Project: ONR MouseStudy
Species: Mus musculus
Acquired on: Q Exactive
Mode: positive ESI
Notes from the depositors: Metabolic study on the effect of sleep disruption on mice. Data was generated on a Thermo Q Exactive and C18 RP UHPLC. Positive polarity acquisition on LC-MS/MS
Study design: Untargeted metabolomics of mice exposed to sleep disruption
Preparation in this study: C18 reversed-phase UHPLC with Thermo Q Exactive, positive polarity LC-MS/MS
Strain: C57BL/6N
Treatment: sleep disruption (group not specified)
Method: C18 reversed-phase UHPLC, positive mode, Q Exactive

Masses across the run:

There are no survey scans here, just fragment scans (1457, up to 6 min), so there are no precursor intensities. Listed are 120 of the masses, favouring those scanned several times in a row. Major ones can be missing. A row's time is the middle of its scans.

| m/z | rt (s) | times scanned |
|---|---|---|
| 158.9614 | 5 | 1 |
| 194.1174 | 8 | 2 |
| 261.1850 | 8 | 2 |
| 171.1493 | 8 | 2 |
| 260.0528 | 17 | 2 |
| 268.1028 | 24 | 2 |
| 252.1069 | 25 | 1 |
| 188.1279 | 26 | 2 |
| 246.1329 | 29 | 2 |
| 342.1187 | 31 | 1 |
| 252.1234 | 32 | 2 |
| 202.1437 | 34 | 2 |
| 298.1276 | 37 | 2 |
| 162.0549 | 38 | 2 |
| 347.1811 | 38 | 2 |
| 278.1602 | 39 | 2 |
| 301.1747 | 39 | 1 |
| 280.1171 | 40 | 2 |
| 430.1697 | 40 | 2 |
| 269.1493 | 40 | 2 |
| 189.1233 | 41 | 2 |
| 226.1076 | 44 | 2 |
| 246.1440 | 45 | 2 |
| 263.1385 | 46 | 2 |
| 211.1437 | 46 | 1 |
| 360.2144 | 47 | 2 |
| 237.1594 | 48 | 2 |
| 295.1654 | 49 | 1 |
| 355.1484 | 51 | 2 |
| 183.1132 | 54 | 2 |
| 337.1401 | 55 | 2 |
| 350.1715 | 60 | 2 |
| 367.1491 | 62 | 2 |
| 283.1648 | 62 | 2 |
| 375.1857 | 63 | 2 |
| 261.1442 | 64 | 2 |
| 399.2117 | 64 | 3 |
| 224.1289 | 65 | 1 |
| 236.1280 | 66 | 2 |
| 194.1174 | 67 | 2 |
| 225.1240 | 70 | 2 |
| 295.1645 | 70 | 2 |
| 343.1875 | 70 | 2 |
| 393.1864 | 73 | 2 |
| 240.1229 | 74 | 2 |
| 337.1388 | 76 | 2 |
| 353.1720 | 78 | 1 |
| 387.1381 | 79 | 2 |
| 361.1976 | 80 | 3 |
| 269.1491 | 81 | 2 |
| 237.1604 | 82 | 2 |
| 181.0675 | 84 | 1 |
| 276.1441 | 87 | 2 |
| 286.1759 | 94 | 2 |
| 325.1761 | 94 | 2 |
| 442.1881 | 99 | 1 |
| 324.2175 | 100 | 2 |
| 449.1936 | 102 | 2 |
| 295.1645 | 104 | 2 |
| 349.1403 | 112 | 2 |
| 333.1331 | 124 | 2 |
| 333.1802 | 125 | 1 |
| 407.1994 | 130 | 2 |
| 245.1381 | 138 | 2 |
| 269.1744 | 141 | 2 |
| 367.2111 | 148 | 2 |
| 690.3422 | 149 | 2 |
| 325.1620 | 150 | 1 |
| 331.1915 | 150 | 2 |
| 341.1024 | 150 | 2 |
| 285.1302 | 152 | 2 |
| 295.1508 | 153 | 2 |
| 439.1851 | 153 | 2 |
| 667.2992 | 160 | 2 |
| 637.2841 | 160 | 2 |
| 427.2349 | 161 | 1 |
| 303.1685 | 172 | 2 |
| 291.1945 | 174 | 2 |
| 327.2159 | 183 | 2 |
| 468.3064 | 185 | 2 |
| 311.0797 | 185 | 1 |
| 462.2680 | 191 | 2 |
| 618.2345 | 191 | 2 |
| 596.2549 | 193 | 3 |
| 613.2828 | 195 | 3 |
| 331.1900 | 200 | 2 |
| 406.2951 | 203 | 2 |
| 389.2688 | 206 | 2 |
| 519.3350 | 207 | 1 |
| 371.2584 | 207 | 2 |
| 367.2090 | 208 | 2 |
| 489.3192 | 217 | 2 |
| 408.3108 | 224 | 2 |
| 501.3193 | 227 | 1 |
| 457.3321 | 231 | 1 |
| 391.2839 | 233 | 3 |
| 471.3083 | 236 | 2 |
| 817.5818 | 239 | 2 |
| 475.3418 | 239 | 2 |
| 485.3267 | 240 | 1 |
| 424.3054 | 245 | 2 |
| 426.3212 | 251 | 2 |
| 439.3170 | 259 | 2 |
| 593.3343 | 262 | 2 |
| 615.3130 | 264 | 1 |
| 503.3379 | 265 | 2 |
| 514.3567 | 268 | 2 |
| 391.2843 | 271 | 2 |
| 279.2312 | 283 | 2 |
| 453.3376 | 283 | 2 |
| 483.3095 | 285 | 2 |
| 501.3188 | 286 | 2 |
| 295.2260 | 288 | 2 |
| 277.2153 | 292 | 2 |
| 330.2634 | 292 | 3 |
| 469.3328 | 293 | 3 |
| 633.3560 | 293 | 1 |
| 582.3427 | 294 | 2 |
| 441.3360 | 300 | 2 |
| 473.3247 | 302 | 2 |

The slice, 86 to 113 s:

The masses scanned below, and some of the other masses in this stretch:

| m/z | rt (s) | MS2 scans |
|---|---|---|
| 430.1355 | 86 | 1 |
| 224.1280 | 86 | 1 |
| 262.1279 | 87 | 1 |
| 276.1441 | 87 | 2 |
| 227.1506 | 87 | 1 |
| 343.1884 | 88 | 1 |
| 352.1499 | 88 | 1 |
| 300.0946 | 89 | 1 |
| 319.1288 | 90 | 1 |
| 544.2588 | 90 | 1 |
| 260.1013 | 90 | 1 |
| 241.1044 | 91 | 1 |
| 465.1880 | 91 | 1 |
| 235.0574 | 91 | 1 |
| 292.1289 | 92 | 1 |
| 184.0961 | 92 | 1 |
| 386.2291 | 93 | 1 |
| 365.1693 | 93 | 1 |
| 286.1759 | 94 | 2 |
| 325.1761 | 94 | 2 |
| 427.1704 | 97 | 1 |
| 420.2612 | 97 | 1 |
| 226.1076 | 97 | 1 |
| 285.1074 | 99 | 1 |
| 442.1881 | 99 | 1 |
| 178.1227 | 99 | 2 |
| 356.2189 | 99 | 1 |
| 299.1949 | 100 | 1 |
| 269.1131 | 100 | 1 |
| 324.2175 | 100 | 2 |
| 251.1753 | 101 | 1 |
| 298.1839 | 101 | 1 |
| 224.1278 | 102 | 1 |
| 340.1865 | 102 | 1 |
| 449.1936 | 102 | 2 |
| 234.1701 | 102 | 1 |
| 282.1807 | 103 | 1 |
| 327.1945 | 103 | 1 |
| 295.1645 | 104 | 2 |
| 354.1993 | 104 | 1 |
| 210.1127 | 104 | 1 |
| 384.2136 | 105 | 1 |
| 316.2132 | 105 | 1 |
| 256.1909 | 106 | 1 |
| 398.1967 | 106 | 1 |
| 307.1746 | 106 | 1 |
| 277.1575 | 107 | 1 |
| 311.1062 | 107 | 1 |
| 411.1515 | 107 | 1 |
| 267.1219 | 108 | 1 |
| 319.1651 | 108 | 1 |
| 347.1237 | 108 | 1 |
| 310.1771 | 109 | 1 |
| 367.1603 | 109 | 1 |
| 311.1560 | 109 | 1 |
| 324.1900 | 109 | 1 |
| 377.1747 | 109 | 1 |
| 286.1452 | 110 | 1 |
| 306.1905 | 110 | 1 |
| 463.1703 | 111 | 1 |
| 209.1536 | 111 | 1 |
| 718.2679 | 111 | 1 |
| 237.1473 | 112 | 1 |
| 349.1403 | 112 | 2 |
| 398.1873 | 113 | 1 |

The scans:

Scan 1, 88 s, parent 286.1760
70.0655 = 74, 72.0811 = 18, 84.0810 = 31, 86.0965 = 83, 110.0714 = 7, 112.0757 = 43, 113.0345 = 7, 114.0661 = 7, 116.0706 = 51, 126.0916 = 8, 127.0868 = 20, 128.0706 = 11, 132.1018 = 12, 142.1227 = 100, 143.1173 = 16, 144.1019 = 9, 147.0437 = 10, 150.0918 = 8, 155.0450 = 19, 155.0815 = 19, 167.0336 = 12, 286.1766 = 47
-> C13H24N3O4+; most likely C13H23N3O4 as [M+H]+. No structure assigned. Confidence 0.95. Likely class: Carboxylic acids and derivatives.
Chance of each structure for C13H23N3O4 [M+H]+: Gly-Ile-Pro, CCC(C)C(NC(=O)CN)C(=O)N1CCCC1C(=O)O 0.39 | none of these 0.61

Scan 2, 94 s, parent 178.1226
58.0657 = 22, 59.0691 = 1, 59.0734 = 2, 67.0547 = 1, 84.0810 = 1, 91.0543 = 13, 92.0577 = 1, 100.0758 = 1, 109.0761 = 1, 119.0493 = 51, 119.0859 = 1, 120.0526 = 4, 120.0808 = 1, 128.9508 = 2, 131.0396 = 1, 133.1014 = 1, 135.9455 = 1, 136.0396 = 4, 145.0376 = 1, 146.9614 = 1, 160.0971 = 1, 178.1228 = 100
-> Composition C11H16NO+; not identified further. Confidence 1.00.
Chance of each structure for C11H16NO [M]+: (3-formylphenyl)methyl-trimethylazanium, C[N+](C)(C)Cc1cccc(C=O)c1 0.34 | (2-formylphenyl)methyl-trimethylazanium, C[N+](C)(C)Cc1ccccc1C=O 0.27 | trimethyl(phenacyl)azanium, C[N+](C)(C)CC(=O)c1ccccc1 0.16 | (4-formylphenyl)methyl-trimethylazanium, C[N+](C)(C)Cc1ccc(C=O)cc1 0.04 | none of these 0.19

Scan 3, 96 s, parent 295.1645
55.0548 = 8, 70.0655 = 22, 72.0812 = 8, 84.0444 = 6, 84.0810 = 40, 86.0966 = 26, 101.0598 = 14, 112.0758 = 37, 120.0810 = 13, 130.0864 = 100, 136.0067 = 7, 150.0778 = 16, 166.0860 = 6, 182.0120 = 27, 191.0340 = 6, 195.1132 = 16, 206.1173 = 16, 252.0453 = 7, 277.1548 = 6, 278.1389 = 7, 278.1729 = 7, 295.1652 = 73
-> C15H23N2O4+; most likely C15H22N2O4 as [M+H]+. No structure assigned. Confidence 0.86.

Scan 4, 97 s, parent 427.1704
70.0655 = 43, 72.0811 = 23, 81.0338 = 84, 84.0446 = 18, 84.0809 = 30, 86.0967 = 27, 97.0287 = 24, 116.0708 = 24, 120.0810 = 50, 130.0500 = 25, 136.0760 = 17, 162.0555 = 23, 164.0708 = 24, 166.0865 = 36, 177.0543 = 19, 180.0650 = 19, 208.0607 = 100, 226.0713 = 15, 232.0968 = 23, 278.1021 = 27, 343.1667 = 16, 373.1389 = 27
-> Formula candidates: C19H27N2O9+, score 0.17. Losses from the precursor: 3 H2O to 373.1389. By mass alone: 130.0500 C5H8NO3+, 120.0810 C8H10N+, 86.0967 C5H12N+, 84.0809 C5H10N+, 70.0655 C4H8N+. Possible markers: 120.0810 (phenylalanine immonium), 86.0967 (leucine or isoleucine immonium), 84.0809 (lysine or pipecolate immonium).

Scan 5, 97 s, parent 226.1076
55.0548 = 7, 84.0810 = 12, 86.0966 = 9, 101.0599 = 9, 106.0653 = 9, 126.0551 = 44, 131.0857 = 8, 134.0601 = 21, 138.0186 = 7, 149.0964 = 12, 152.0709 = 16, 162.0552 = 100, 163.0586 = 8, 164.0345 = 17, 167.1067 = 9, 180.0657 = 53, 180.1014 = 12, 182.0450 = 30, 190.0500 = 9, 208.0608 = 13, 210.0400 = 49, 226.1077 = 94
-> C11H16NO4+; most likely C11H15NO4 as [M+H]+. No structure assigned. Confidence 0.91.

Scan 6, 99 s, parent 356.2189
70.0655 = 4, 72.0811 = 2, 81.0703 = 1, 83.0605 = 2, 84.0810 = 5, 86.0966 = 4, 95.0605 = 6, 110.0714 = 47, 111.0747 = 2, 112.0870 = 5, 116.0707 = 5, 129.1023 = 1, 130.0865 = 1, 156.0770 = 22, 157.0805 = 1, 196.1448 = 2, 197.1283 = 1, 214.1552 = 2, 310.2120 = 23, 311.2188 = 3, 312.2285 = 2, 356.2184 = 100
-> Level 3: related to the [M+H]+ ion of C10:0 N-Acyl Histidine, CCCCCCCCCC(=O)NC(Cc1c[nH]cn1)C(=O)O, with +CH2O2 (+46.0055 Da). So [M+H]+ of C17H29N3O5. The scaffold is a hypothesis.

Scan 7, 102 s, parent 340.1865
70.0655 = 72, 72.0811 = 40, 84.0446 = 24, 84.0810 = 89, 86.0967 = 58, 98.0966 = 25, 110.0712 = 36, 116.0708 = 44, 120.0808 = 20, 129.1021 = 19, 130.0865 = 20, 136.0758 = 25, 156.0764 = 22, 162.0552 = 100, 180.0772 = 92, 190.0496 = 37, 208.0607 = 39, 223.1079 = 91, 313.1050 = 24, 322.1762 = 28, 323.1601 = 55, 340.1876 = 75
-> C16H26N3O5+; most likely C16H25N3O5 as [M+H]+. No structure assigned. Confidence 0.82.

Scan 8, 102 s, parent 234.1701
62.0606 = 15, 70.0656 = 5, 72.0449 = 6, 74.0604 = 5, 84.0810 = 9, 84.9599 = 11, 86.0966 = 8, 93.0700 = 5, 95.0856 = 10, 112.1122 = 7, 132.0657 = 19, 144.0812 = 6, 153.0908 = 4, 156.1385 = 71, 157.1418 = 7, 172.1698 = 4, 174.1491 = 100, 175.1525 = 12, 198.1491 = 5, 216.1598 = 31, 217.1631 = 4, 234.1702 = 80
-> Assigned ions: 216.1598 C11H22NO3+, 174.1491 C9H20NO2+, 156.1385 C9H18NO+. C11H24NO4+; most likely C11H23NO4 as [M+H]+. No structure assigned. Confidence 0.98.
Chance of each structure for C11H23NO4 [M+H]+: CCCCCC(O)C(CC(=O)O)NCCO (in silico) 0.11 | none of these 0.89

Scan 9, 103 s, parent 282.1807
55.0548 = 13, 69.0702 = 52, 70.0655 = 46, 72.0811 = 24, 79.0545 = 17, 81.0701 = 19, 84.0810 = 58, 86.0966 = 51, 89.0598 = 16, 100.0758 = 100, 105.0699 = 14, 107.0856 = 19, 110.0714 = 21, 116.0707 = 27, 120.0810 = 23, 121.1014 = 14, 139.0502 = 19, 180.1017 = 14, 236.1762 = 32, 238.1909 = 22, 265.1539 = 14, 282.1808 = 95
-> Fragments: 100.0758 C5H10NO+, 84.0810 C5H10N+, 69.0702 C5H9+. C14H24N3O3+; most likely C14H23N3O3 as [M+H]+. No structure assigned. Confidence 0.72.
Chance of each structure for C14H23N3O3 [M+H]+: His-C8:0, CCCCCCCC(=O)NC(Cc1ncc[nH]1)C(=O)O 0.14 | none of these 0.86

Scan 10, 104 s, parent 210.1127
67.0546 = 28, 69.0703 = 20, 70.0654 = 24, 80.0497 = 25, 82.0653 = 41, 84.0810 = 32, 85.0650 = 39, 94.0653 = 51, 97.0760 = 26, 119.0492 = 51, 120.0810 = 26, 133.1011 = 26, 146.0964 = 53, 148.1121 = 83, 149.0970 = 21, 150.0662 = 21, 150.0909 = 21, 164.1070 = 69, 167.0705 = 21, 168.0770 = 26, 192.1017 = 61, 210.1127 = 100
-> Fragments: 192.1017 C11H14NO2+, 164.1070 C10H14NO+, 148.1121 C10H14N+, 146.0964 C10H12N+. Composition C11H16NO3+; not identified further. Confidence 0.99.

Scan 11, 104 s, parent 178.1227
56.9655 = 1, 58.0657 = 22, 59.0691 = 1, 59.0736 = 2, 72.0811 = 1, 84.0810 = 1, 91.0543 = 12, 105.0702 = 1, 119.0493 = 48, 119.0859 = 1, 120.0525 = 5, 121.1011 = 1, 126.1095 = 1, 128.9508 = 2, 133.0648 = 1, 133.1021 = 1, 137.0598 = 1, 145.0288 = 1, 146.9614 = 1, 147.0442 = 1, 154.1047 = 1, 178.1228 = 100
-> Assigned product ions: 119.0493 C8H7O+, 58.0657 C3H8N+. Composition C11H16NO+; not identified further. Confidence 1.00.
Chance of each structure for C11H16NO [M]+: (3-formylphenyl)methyl-trimethylazanium, C[N+](C)(C)Cc1cccc(C=O)c1 0.34 | (2-formylphenyl)methyl-trimethylazanium, C[N+](C)(C)Cc1ccccc1C=O 0.27 | trimethyl(phenacyl)azanium, C[N+](C)(C)CC(=O)c1ccccc1 0.16 | (4-formylphenyl)methyl-trimethylazanium, C[N+](C)(C)Cc1ccc(C=O)cc1 0.04 | none of these 0.19

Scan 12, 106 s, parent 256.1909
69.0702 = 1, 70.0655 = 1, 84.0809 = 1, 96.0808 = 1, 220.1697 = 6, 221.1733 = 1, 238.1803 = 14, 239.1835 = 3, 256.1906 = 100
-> C14H26NO3+; most likely C14H25NO3 as [M+H]+. No structure assigned. Confidence 0.89.

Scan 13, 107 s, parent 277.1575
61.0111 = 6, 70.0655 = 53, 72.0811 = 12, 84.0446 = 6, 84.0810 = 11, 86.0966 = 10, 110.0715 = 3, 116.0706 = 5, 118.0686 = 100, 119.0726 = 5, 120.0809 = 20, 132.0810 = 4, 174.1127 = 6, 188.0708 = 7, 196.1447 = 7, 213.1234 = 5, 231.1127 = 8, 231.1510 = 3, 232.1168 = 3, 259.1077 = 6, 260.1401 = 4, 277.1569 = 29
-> Fragment formulas: 120.0809 C8H10N+, 118.0686 C5H12NS+, 70.0655 C4H8N+. C12H25N2O3S+; most likely C12H24N2O3S as [M+H]+. No structure assigned. Confidence 0.94. Likely class: Carboxylic acids and derivatives.

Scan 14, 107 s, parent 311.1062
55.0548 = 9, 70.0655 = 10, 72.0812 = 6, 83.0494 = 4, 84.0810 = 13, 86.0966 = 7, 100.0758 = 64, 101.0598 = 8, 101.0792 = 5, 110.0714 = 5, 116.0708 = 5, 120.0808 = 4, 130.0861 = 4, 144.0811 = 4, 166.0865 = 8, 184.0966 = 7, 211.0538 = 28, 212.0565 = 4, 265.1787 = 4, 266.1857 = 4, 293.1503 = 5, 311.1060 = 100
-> Formula candidates: C14H19N2O4S+, score 0.30. By mass alone: 86.0966 C5H12N+, 84.0810 C5H10N+, 72.0812 C4H10N+, 70.0655 C4H8N+, 55.0548 C4H7+. Possible markers: 84.0810 (lysine or pipecolate immonium), 70.0655 (proline immonium).

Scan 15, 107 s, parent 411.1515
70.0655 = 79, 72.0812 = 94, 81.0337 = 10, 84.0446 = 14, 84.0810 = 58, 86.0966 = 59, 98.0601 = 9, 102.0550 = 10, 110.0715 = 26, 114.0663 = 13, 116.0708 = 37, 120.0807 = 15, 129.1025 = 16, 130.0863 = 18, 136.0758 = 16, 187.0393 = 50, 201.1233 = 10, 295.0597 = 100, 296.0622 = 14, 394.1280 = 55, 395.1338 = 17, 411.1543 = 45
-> Formula candidates: C17H23N4O8+, score 0.88. By mass alone: 116.0708 C5H10NO2+, 86.0966 C5H12N+, 84.0810 C5H10N+, 72.0812 C4H10N+, 70.0655 C4H8N+. Possible markers: 86.0966 (leucine or isoleucine immonium), 84.0810 (lysine or pipecolate immonium), 70.0655 (proline immonium).

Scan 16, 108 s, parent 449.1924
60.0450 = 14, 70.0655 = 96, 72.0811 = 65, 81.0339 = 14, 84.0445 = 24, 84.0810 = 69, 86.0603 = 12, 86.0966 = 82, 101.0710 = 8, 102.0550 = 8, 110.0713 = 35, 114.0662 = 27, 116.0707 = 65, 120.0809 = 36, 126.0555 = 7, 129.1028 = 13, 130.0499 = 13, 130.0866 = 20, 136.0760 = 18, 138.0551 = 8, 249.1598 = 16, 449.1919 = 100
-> By mass alone: 116.0707 C5H10NO2+, 86.0966 C5H12N+, 84.0810 C5H10N+, 72.0811 C4H10N+, 70.0655 C4H8N+. Possible markers: 86.0966 (leucine or isoleucine immonium), 84.0810 (lysine or pipecolate immonium), 70.0655 (proline immonium).

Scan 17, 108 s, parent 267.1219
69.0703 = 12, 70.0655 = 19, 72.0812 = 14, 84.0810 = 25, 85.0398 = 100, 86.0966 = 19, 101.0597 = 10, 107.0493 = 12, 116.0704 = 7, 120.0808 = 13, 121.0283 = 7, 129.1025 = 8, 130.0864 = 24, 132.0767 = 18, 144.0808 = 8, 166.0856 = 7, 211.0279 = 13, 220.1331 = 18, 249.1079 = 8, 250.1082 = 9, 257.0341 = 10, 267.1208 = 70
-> By mass alone: 86.0966 C5H12N+, 85.0398 C3H5N2O+, 84.0810 C5H10N+, 72.0812 C4H10N+, 70.0655 C4H8N+. Possible markers: 86.0966 (leucine or isoleucine immonium), 84.0810 (lysine or pipecolate immonium), 70.0655 (proline immonium).

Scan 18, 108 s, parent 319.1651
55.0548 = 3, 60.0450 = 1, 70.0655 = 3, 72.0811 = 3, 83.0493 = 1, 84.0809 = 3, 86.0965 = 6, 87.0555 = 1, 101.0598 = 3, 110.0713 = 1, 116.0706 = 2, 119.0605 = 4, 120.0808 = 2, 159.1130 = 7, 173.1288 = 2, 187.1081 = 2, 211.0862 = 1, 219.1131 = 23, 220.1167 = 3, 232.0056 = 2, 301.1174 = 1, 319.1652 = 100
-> Assigned product ions: 219.1131 C12H15N2O2+, 159.1130 C7H15N2O2+, 86.0965 C5H12N+. Tentative composition C17H23N2O4+. Confidence 0.55.

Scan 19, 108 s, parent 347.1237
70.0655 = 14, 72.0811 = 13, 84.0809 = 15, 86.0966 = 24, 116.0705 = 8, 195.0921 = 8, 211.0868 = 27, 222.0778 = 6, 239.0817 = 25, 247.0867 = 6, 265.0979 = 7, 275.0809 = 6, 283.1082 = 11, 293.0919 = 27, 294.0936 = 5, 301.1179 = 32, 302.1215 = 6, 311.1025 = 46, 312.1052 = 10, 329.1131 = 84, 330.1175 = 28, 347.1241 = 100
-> Tentative composition C17H19N2O6+. Confidence 0.69.

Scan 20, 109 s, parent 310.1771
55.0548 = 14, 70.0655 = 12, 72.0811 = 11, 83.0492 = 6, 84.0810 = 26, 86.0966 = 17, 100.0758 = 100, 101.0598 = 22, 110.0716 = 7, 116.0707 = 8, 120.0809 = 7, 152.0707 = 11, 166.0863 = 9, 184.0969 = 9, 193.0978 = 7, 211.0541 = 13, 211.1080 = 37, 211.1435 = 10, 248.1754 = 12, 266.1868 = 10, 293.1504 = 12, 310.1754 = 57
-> Tentative composition C15H24N3O4+. The call may need more than this one scan. Confidence 0.57.
Chance of each structure for C15H23N3O4 [M+H]+: H-Lys-Tyr-OH, NCCCCC(N)C(=O)NC(Cc1ccc(O)cc1)C(=O)O 0.21 | tyrosyllysine, NCCCCC(NC(=O)C(N)Cc1ccc(O)cc1)C(=O)O 0.08 | none of these 0.71

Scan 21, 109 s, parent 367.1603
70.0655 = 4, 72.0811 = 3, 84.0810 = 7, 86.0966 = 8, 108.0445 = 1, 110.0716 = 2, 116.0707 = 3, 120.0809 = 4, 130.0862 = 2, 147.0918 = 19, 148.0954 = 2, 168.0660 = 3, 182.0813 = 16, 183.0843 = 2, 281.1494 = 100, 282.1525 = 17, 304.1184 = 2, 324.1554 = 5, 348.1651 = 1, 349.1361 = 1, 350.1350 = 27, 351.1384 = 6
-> Tentative composition C16H23N4O6+. A better scan would help confirm this. Confidence 0.78.

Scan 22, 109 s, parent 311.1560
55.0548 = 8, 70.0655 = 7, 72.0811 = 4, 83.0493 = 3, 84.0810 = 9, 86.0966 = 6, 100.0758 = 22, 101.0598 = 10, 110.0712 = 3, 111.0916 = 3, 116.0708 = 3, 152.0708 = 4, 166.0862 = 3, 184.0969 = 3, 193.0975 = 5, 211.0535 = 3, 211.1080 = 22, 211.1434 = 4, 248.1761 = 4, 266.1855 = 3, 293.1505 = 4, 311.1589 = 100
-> By mass alone: 86.0966 C5H12N+, 84.0810 C5H10N+, 72.0811 C4H10N+, 70.0655 C4H8N+, 55.0548 C4H7+. Possible markers: 86.0966 (leucine or isoleucine immonium), 84.0810 (lysine or pipecolate immonium), 70.0655 (proline immonium).

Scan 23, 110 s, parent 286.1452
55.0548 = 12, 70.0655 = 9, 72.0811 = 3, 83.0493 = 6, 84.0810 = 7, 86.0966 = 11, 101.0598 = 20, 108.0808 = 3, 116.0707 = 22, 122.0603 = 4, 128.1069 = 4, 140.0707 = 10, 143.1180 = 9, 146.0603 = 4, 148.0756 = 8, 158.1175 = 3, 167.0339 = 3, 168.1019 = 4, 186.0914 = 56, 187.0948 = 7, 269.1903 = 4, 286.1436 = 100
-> Composition C17H20NO3+; not identified further. Confidence 0.99.

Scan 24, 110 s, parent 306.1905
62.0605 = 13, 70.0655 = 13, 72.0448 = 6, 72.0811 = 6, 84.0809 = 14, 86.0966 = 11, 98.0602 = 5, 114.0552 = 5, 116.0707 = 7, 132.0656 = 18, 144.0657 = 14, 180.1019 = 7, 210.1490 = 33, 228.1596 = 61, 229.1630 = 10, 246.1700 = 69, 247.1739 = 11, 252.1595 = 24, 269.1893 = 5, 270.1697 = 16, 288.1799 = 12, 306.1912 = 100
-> C14H28NO6+; most likely C14H27NO6 as [M+H]+. No structure assigned. Confidence 0.96.

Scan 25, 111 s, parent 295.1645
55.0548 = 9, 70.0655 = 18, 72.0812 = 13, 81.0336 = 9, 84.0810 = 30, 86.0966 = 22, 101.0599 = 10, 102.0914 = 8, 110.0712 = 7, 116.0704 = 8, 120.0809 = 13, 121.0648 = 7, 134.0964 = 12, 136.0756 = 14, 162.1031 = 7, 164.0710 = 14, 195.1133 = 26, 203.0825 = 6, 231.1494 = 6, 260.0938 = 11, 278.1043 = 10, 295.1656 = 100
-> Peaks explained: 195.1133 C10H15N2O2+, 86.0966 C5H12N+, 84.0810 C5H10N+. Composition C15H23N2O4+; not identified further. Confidence 0.99.

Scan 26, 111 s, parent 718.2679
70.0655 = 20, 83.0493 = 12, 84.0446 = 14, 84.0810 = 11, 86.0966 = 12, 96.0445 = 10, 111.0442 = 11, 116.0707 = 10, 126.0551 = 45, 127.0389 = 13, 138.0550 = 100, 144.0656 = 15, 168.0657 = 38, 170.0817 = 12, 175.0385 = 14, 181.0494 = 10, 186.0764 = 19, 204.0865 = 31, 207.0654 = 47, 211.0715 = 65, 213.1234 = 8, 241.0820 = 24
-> By mass alone: 170.0817 C8H12NO3+, 144.0656 C6H10NO3+, 86.0966 C5H12N+, 84.0446 C4H6NO+, 70.0655 C4H8N+. Possible markers: 70.0655 (proline immonium).

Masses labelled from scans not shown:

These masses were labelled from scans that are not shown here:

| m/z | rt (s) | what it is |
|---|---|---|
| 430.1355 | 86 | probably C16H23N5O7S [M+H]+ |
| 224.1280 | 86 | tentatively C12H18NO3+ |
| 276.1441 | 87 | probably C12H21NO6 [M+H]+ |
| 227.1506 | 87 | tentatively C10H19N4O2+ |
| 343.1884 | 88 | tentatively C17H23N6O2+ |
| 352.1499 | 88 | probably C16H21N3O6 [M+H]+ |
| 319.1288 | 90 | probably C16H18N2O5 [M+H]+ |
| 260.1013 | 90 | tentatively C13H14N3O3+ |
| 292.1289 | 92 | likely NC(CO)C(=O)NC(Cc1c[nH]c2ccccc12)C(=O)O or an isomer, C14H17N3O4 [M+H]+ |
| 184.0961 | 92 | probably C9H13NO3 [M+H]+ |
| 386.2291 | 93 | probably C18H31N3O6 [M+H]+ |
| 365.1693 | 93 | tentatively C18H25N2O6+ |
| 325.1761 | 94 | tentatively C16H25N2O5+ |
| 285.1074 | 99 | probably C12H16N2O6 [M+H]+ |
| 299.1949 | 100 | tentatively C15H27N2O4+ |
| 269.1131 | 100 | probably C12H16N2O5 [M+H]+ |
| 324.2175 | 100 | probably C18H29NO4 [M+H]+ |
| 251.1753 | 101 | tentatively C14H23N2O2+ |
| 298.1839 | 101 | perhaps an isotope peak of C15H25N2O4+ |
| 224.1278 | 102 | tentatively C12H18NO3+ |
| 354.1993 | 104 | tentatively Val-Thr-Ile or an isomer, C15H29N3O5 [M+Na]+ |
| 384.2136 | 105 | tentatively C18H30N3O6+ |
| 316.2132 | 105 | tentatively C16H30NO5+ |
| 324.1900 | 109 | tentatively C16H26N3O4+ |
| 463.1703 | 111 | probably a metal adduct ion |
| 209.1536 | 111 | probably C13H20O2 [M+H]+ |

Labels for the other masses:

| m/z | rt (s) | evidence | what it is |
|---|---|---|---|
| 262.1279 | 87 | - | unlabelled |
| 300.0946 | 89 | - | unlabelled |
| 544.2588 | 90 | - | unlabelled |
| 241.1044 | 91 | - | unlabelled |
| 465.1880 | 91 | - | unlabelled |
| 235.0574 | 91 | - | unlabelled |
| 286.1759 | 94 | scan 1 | probably C13H23N3O4 [M+H]+ |
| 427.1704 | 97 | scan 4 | unlabelled |
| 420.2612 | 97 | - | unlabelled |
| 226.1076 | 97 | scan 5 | probably C11H15NO4 [M+H]+ |
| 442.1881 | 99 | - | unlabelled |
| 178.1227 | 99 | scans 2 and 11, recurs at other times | C11H16NO+ (perhaps background, or a peak's tail) |
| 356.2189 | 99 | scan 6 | probably C17H29N3O5 [M+H]+ |
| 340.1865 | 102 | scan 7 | probably C16H25N3O5 [M+H]+ |
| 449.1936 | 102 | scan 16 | unlabelled |
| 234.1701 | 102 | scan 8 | probably C11H23NO4 [M+H]+ |
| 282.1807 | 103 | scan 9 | probably C14H23N3O3 [M+H]+ |
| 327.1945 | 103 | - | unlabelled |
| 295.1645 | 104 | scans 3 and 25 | probably C15H22N2O4 [M+H]+ |
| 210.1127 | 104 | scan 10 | C11H16NO3+ |
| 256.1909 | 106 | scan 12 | probably C14H25NO3 [M+H]+ |
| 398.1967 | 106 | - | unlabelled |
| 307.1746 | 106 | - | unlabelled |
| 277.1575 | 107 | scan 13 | probably C12H24N2O3S [M+H]+ |
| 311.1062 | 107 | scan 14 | unlabelled |
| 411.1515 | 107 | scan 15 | unlabelled |
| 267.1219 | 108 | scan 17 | unlabelled |
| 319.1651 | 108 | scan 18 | tentatively C17H23N2O4+ |
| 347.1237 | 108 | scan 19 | tentatively C17H19N2O6+ |
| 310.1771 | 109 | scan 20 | tentatively C15H24N3O4+ |
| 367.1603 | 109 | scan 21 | tentatively C16H23N4O6+ |
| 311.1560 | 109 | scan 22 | unlabelled |
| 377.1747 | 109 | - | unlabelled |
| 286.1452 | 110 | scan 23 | C17H20NO3+ |
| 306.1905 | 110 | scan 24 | probably C14H27NO6 [M+H]+ |
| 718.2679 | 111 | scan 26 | unlabelled |
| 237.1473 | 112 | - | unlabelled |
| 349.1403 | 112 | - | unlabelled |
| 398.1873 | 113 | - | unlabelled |